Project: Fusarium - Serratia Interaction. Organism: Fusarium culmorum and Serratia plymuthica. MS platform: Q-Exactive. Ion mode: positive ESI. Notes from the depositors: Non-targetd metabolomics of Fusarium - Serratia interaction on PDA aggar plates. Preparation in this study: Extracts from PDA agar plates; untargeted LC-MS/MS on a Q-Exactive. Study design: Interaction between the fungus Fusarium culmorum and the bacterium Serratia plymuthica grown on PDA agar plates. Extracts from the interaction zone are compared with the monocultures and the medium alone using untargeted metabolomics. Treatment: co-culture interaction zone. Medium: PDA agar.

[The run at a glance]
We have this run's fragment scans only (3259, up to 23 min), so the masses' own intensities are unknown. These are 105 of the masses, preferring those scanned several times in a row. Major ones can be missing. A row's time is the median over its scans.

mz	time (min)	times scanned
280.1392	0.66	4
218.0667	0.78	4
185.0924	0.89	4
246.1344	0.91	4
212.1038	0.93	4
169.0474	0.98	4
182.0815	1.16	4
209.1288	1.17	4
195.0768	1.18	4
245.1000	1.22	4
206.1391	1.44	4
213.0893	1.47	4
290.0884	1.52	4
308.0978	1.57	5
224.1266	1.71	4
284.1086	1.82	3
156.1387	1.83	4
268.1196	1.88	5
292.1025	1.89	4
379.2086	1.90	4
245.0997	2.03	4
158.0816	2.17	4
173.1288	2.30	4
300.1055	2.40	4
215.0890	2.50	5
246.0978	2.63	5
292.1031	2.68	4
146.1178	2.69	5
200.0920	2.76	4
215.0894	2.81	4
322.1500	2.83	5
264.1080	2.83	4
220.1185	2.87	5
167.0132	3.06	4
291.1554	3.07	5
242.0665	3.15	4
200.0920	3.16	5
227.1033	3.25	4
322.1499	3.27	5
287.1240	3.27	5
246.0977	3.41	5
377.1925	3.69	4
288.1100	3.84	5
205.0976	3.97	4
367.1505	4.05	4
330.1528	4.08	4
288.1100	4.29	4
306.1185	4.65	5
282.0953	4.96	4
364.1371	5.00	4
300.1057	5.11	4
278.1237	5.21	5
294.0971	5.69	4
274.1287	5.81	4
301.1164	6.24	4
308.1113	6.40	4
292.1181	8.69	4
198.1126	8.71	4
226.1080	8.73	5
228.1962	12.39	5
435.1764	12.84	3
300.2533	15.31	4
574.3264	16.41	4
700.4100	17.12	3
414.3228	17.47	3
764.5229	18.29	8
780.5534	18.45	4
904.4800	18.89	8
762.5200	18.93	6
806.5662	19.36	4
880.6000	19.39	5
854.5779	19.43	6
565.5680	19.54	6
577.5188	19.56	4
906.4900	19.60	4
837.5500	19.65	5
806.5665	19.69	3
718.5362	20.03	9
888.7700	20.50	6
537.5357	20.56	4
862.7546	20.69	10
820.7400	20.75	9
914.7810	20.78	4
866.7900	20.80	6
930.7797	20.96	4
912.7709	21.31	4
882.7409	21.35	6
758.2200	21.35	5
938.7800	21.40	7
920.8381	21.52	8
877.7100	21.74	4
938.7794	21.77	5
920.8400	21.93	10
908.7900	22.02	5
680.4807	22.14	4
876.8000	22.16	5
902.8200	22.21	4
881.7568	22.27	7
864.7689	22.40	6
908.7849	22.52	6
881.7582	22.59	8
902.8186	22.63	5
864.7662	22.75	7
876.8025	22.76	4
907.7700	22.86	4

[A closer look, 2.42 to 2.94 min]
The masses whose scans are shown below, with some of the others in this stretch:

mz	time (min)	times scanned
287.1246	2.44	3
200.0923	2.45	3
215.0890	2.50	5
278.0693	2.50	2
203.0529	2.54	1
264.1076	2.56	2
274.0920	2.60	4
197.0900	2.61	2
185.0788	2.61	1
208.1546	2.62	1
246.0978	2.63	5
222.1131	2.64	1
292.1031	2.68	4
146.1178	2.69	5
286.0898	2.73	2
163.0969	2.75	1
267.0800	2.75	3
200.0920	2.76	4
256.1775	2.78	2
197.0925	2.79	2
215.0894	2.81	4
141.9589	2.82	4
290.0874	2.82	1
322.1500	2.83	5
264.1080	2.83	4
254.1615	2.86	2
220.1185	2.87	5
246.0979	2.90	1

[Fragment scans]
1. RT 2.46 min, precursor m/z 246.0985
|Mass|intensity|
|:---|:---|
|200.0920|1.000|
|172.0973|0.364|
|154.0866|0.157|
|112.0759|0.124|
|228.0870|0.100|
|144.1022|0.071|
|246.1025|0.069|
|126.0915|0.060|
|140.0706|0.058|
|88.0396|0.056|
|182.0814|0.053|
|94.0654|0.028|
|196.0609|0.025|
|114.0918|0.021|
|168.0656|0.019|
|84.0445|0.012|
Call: Ion C10H16NO6+, likely [M+H]+ of C10H15NO6; structure open. Estimated probability 0.86. Likely class: Carboxylic acids and derivatives.
Annotated peaks: m/z 88.0396 C3H6NO2+; m/z 112.0759 C6H10NO+; m/z 126.0915 C7H12NO+; m/z 140.0706 C7H10NO2+; m/z 144.1022 C7H14NO2+; m/z 154.0866 C8H12NO2+ loss of C2H4O4; m/z 172.0973 C8H14NO3+ loss of C2H2O3; m/z 182.0814 C9H12NO3+ loss of CH2O2 + H2O; m/z 200.0920 C9H14NO4+ loss of CH2O2; m/z 228.0870 C10H14NO5+ loss of H2O

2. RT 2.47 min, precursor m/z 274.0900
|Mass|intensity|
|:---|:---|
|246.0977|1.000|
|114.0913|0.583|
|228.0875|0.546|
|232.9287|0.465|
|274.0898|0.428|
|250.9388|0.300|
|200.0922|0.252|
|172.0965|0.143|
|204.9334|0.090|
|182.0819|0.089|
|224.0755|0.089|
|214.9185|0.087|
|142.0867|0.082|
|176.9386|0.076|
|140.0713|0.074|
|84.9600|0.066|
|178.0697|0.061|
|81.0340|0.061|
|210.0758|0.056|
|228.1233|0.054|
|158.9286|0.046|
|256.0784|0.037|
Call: Tentative composition C11H16NO7+. Estimated probability 0.73.
Annotated peaks: m/z 81.0340 C5H5O+; m/z 114.0913 C6H12NO+; m/z 140.0713 C7H10NO2+; m/z 142.0867 C7H12NO2+; m/z 172.0965 C8H14NO3+; m/z 182.0819 C9H12NO3+ loss of C2H4O4; m/z 200.0922 C9H14NO4+ loss of C2H2O3; m/z 210.0758 C10H12NO4+ loss of CH2O2 + H2O; m/z 224.0755 C7H14NO7+ loss of C4H2; m/z 228.0875 C10H14NO5+ loss of CH2O2; m/z 246.0977 C10H16NO6+ loss of CO; m/z 274.0898 C11H16NO7+ (precursor)

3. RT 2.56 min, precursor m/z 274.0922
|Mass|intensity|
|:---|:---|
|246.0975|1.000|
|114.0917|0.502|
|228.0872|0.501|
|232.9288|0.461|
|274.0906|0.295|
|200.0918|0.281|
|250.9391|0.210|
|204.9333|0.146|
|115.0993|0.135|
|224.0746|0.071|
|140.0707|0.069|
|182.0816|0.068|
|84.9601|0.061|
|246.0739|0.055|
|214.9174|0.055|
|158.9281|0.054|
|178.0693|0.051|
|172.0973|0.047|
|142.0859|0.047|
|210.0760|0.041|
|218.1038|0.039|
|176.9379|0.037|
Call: Tentative composition C11H16NO7+. Estimated probability 0.73.
Annotated peaks: m/z 114.0917 C6H12NO+; m/z 140.0707 C7H10NO2+; m/z 142.0859 C7H12NO2+; m/z 172.0973 C8H14NO3+; m/z 182.0816 C9H12NO3+ loss of C2H4O4; m/z 200.0918 C9H14NO4+ loss of C2H2O3; m/z 210.0760 C10H12NO4+ loss of CH2O2 + H2O; m/z 228.0872 C10H14NO5+ loss of CH2O2; m/z 246.0975 C10H16NO6+ loss of CO; m/z 274.0906 C11H16NO7+ (precursor)

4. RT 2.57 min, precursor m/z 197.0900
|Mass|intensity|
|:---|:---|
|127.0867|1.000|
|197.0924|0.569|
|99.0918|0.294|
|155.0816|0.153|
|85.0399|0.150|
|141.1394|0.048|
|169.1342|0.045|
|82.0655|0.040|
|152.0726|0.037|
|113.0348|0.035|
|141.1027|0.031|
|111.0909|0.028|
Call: Ion C9H13N2O3+, likely [M+H]+ of C9H12N2O3; structure open. Estimated probability 0.88.
Annotated peaks: m/z 85.0399 C3H5N2O+; m/z 99.0918 C5H11N2+ loss of C4H2O3; m/z 127.0867 C6H11N2O+ loss of C3H2O2; m/z 155.0816 C7H11N2O2+ loss of C2H2O; m/z 197.0924 C9H13N2O3+ (precursor)

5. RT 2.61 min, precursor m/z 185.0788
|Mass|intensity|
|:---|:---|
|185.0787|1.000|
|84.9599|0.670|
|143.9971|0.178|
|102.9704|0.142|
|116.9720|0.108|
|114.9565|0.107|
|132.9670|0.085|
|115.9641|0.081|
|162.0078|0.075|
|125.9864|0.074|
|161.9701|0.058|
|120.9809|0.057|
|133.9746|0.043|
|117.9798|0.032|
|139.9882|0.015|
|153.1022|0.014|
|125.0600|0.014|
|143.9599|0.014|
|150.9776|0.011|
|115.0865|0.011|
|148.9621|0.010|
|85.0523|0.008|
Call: Reads as inorganic or metal-containing ion. Estimated probability 0.80.

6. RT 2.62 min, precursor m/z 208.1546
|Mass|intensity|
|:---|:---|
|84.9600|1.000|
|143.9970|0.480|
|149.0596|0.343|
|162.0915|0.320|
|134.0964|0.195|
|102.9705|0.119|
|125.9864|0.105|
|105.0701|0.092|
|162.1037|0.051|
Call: Tentative composition C9H22NO4+. This spectrum alone may not be enough to confirm it. Some main peaks are unassigned, so the spectrum may be mixed.

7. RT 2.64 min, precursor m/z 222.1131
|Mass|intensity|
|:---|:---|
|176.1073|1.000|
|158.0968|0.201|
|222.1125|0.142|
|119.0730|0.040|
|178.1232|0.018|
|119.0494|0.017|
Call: Tentatively 2-(2-oxopropylamino)-3-phenylpropanoic acid, CC(=O)CNC(Cc1ccccc1)C(=O)O (C12H15NO3, [M+H]+). Estimated probability 0.55.
Annotated peaks: m/z 158.0968 C11H12N+ loss of CH2O2 + H2O; m/z 176.1073 C11H14NO+ loss of CH2O2; m/z 222.1125 C12H16NO3+ (precursor)
Chance of each structure for C12H15NO3 [M+H]+: 2-(2-oxopropylamino)-3-phenylpropanoic acid, CC(=O)CNC(Cc1ccccc1)C(=O)O: 55%; none of these: 45%

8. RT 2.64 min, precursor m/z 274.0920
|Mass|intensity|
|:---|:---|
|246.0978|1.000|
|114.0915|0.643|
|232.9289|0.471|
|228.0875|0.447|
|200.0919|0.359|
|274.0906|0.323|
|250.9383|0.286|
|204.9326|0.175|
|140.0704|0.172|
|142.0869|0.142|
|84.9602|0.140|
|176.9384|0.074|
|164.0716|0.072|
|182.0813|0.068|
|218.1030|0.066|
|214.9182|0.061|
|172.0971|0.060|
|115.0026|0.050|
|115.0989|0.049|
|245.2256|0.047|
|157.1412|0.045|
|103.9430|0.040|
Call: Tentative composition C11H16NO7+. Estimated probability 0.73.
Annotated peaks: m/z 114.0915 C6H12NO+; m/z 115.0026 C4H3O4+; m/z 140.0704 C7H10NO2+; m/z 142.0869 C7H12NO2+; m/z 164.0716 C9H10NO2+; m/z 172.0971 C8H14NO3+; m/z 182.0813 C9H12NO3+ loss of C2H4O4; m/z 200.0919 C9H14NO4+ loss of C2H2O3; m/z 218.1030 C9H16NO5+ loss of C2O2; m/z 228.0875 C10H14NO5+ loss of CH2O2; m/z 246.0978 C10H16NO6+ loss of CO; m/z 274.0906 C11H16NO7+ (precursor)

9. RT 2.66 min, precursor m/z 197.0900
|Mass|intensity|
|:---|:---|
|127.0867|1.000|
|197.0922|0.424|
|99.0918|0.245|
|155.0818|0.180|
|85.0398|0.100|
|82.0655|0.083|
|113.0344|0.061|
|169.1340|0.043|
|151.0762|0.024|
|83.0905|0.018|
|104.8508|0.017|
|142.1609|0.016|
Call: Ion C9H13N2O3+, likely [M+H]+ of C9H12N2O3; structure open. Estimated probability 0.88.
Annotated peaks: m/z 82.0655 C5H8N+; m/z 85.0398 C3H5N2O+; m/z 99.0918 C5H11N2+ loss of C4H2O3; m/z 113.0344 C4H5N2O2+ loss of C5H8O; m/z 127.0867 C6H11N2O+ loss of C3H2O2; m/z 155.0818 C7H11N2O2+ loss of C2H2O; m/z 197.0922 C9H13N2O3+ (precursor)

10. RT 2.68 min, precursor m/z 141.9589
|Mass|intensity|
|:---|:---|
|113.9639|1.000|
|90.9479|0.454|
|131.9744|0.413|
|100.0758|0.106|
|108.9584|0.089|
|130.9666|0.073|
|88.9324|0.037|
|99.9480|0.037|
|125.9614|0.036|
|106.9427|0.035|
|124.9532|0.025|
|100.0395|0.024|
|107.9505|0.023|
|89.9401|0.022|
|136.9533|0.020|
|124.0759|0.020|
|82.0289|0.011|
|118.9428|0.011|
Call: Reads as inorganic or metal-containing ion. Estimated probability 0.80.

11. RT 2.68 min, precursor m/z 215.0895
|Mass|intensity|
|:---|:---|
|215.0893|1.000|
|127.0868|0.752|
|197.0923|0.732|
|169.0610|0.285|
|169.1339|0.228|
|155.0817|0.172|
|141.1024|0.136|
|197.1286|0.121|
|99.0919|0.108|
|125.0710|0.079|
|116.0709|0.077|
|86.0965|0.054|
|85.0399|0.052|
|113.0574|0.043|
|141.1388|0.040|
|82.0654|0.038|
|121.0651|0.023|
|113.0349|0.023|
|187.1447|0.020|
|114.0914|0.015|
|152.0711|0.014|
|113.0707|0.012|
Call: Low-mass fragments fit 99.0919 C5H11N2+, 85.0399 C3H5N2O+, 82.0654 C5H8N+.

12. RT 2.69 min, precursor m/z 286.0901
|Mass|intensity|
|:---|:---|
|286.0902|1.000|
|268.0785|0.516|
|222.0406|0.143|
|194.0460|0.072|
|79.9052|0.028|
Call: Tentative composition C10H17NNaO7+. Estimated probability 0.53.
Annotated peaks: m/z 194.0460 C9H8NO4+; m/z 268.0785 C10H15NNaO6+ loss of H2O; m/z 286.0902 C10H17NNaO7+ (precursor)

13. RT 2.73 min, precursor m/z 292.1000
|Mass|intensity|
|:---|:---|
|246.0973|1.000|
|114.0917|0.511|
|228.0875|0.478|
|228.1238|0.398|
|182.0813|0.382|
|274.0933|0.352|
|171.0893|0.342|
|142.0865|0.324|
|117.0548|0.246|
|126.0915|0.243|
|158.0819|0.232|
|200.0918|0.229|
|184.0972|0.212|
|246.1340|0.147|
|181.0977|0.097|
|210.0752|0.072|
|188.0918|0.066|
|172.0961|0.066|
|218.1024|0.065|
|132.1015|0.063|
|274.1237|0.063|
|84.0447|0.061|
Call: Low-mass fragments fit 117.0548 C5H9O3+, 84.0447 C4H6NO+.

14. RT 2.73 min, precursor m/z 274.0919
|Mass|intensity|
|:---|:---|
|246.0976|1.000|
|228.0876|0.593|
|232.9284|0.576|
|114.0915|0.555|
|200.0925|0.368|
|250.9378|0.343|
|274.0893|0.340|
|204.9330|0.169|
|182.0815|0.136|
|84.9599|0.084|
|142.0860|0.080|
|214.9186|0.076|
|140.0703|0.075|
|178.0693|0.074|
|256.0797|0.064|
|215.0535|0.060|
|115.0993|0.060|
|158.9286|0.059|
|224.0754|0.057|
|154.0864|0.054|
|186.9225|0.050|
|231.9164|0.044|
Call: Tentative composition C11H16NO7+. Estimated probability 0.73.
Annotated peaks: m/z 114.0915 C6H12NO+; m/z 140.0703 C7H10NO2+; m/z 142.0860 C7H12NO2+; m/z 154.0864 C8H12NO2+; m/z 182.0815 C9H12NO3+ loss of C2H4O4; m/z 200.0925 C9H14NO4+ loss of C2H2O3; m/z 224.0754 C7H14NO7+ loss of C4H2; m/z 228.0876 C10H14NO5+ loss of CH2O2; m/z 246.0976 C10H16NO6+ loss of CO; m/z 274.0893 C11H16NO7+ (precursor)

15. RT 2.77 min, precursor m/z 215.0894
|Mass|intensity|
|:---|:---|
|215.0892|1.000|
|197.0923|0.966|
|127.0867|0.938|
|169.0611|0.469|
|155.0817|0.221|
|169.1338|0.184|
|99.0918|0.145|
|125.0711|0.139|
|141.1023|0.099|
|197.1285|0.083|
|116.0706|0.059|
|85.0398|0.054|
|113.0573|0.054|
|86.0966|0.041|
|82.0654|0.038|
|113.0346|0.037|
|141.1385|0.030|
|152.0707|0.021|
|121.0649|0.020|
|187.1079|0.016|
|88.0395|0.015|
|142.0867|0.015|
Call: Low-mass fragments fit 99.0918 C5H11N2+, 85.0398 C3H5N2O+.

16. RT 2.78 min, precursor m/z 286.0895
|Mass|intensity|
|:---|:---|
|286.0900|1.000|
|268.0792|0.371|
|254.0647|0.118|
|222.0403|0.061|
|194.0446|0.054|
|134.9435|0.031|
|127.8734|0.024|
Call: Tentative composition C10H17NNaO7+. Estimated probability 0.53.
Annotated peaks: m/z 194.0446 C9H8NO4+; m/z 254.0647 C9H13NNaO6+ loss of CH4O; m/z 268.0792 C10H15NNaO6+ loss of H2O; m/z 286.0900 C10H17NNaO7+ (precursor)

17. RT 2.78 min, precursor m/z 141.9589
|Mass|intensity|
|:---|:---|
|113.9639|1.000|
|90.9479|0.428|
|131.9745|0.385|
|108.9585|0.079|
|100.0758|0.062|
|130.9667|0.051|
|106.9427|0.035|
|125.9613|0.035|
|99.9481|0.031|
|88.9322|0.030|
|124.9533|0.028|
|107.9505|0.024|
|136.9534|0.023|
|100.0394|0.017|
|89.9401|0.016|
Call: Reads as inorganic or metal-containing ion. Estimated probability 0.80.

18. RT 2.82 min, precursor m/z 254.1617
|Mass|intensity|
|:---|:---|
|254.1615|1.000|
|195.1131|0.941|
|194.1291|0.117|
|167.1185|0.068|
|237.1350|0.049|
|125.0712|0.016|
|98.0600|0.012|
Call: [M+H]+ of C11H19N5O2; a weak lead is Verpacamide A, NC(N)=NCCCC1NC(=O)C2CCCN2C1=O or something close to it. Estimated probability 0.60. Likely class: Carboxylic acids and derivatives.
Annotated peaks: m/z 167.1185 C9H15N2O+ loss of C2H5N3O; m/z 194.1291 C10H16N3O+ loss of CH4N2O; m/z 195.1131 C10H15N2O2+ loss of CH5N3; m/z 237.1350 C11H17N4O2+ loss of NH3; m/z 254.1615 C11H20N5O2+ (precursor)

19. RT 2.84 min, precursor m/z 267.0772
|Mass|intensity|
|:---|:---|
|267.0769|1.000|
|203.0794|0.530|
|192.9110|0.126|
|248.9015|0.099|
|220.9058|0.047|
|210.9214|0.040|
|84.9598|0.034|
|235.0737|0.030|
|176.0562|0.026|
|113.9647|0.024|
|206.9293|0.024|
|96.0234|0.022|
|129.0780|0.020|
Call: Tentative composition C10H16N2NaO3S+. Estimated probability 0.66.
Annotated peaks: m/z 113.9647 C3NO2S+; m/z 203.0794 C9H12N2NaO2+ loss of CH4OS; m/z 267.0769 C10H16N2NaO3S+ (precursor)
Chance of each structure for C10H16N2O3S [M+Na]+: Cyclo(L-Pro-OMet), C[S+]([O-])CCC1NC(=O)C2CCCN2C1=O: 43%; none of these: 57%

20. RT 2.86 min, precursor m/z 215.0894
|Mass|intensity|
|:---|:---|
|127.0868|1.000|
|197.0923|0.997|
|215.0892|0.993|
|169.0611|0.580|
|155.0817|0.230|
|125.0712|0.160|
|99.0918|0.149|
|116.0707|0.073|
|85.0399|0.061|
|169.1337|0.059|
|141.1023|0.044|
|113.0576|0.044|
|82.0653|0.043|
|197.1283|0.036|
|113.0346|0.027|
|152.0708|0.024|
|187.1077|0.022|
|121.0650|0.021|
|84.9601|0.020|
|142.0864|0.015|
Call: Low-mass fragments fit 99.0918 C5H11N2+, 85.0399 C3H5N2O+.

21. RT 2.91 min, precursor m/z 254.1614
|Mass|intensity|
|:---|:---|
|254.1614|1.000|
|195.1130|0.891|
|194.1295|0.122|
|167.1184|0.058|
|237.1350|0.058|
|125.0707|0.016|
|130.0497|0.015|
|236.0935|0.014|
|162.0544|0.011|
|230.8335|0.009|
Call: [M+H]+ of C11H19N5O2; a weak lead is Verpacamide A, NC(N)=NCCCC1NC(=O)C2CCCN2C1=O or something close to it. Estimated probability 0.60. Likely class: Carboxylic acids and derivatives.
Annotated peaks: m/z 167.1184 C9H15N2O+ loss of C2H5N3O; m/z 194.1295 C10H16N3O+ loss of CH4N2O; m/z 195.1130 C10H15N2O2+ loss of CH5N3; m/z 237.1350 C11H17N4O2+ loss of NH3; m/z 254.1614 C11H20N5O2+ (precursor)

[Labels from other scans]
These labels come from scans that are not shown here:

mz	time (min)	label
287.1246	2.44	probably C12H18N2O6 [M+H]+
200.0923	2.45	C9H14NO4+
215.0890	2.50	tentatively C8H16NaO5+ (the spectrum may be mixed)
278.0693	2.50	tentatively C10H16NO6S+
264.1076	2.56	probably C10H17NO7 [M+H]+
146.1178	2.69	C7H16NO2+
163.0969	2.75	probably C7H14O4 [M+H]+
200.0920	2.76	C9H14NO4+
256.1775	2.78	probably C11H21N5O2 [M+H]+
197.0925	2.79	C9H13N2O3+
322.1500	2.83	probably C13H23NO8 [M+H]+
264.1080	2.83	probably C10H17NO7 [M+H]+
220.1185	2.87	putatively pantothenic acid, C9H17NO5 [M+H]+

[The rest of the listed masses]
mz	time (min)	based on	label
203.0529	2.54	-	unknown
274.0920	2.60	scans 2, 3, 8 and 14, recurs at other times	tentatively C11H16NO7+ (perhaps background, or a peak's tail)
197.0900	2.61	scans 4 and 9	probably C9H12N2O3 [M+H]+
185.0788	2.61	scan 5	probably an inorganic or metal-containing ion
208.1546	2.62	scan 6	tentatively C9H22NO4+ (the spectrum may be mixed)
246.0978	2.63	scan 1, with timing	probably [M+H-H2O]+ of the molecule that gives 264.1076 (C10H17NO7)
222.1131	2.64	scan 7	tentatively 2-(2-oxopropylamino)-3-phenylpropanoic acid, C12H15NO3 [M+H]+
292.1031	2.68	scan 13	unknown
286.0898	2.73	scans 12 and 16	tentatively C10H17NNaO7+
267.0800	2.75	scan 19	tentatively C10H16N2NaO3S+
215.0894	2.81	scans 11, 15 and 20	unknown
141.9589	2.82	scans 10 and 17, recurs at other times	probably an inorganic or metal-containing ion (perhaps background, or a peak's tail)
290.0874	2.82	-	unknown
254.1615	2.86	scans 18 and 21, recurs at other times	tentatively Verpacamide A or an isomer, C11H19N5O2 [M+H]+ (perhaps background, or a peak's tail)
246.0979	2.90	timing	probably [M+H-H2O]+ of the molecule that gives 264.1080 (C10H17NO7)

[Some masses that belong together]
- At 2.56 min, 2 masses probably come from one molecule, C10H17NO7: 264.1076 [M+H]+ and 246.0978 [M+H-H2O]+.
- At 2.83 min, 2 masses probably come from one molecule, C10H17NO7: 264.1080 [M+H]+ and 246.0979 [M+H-H2O]+.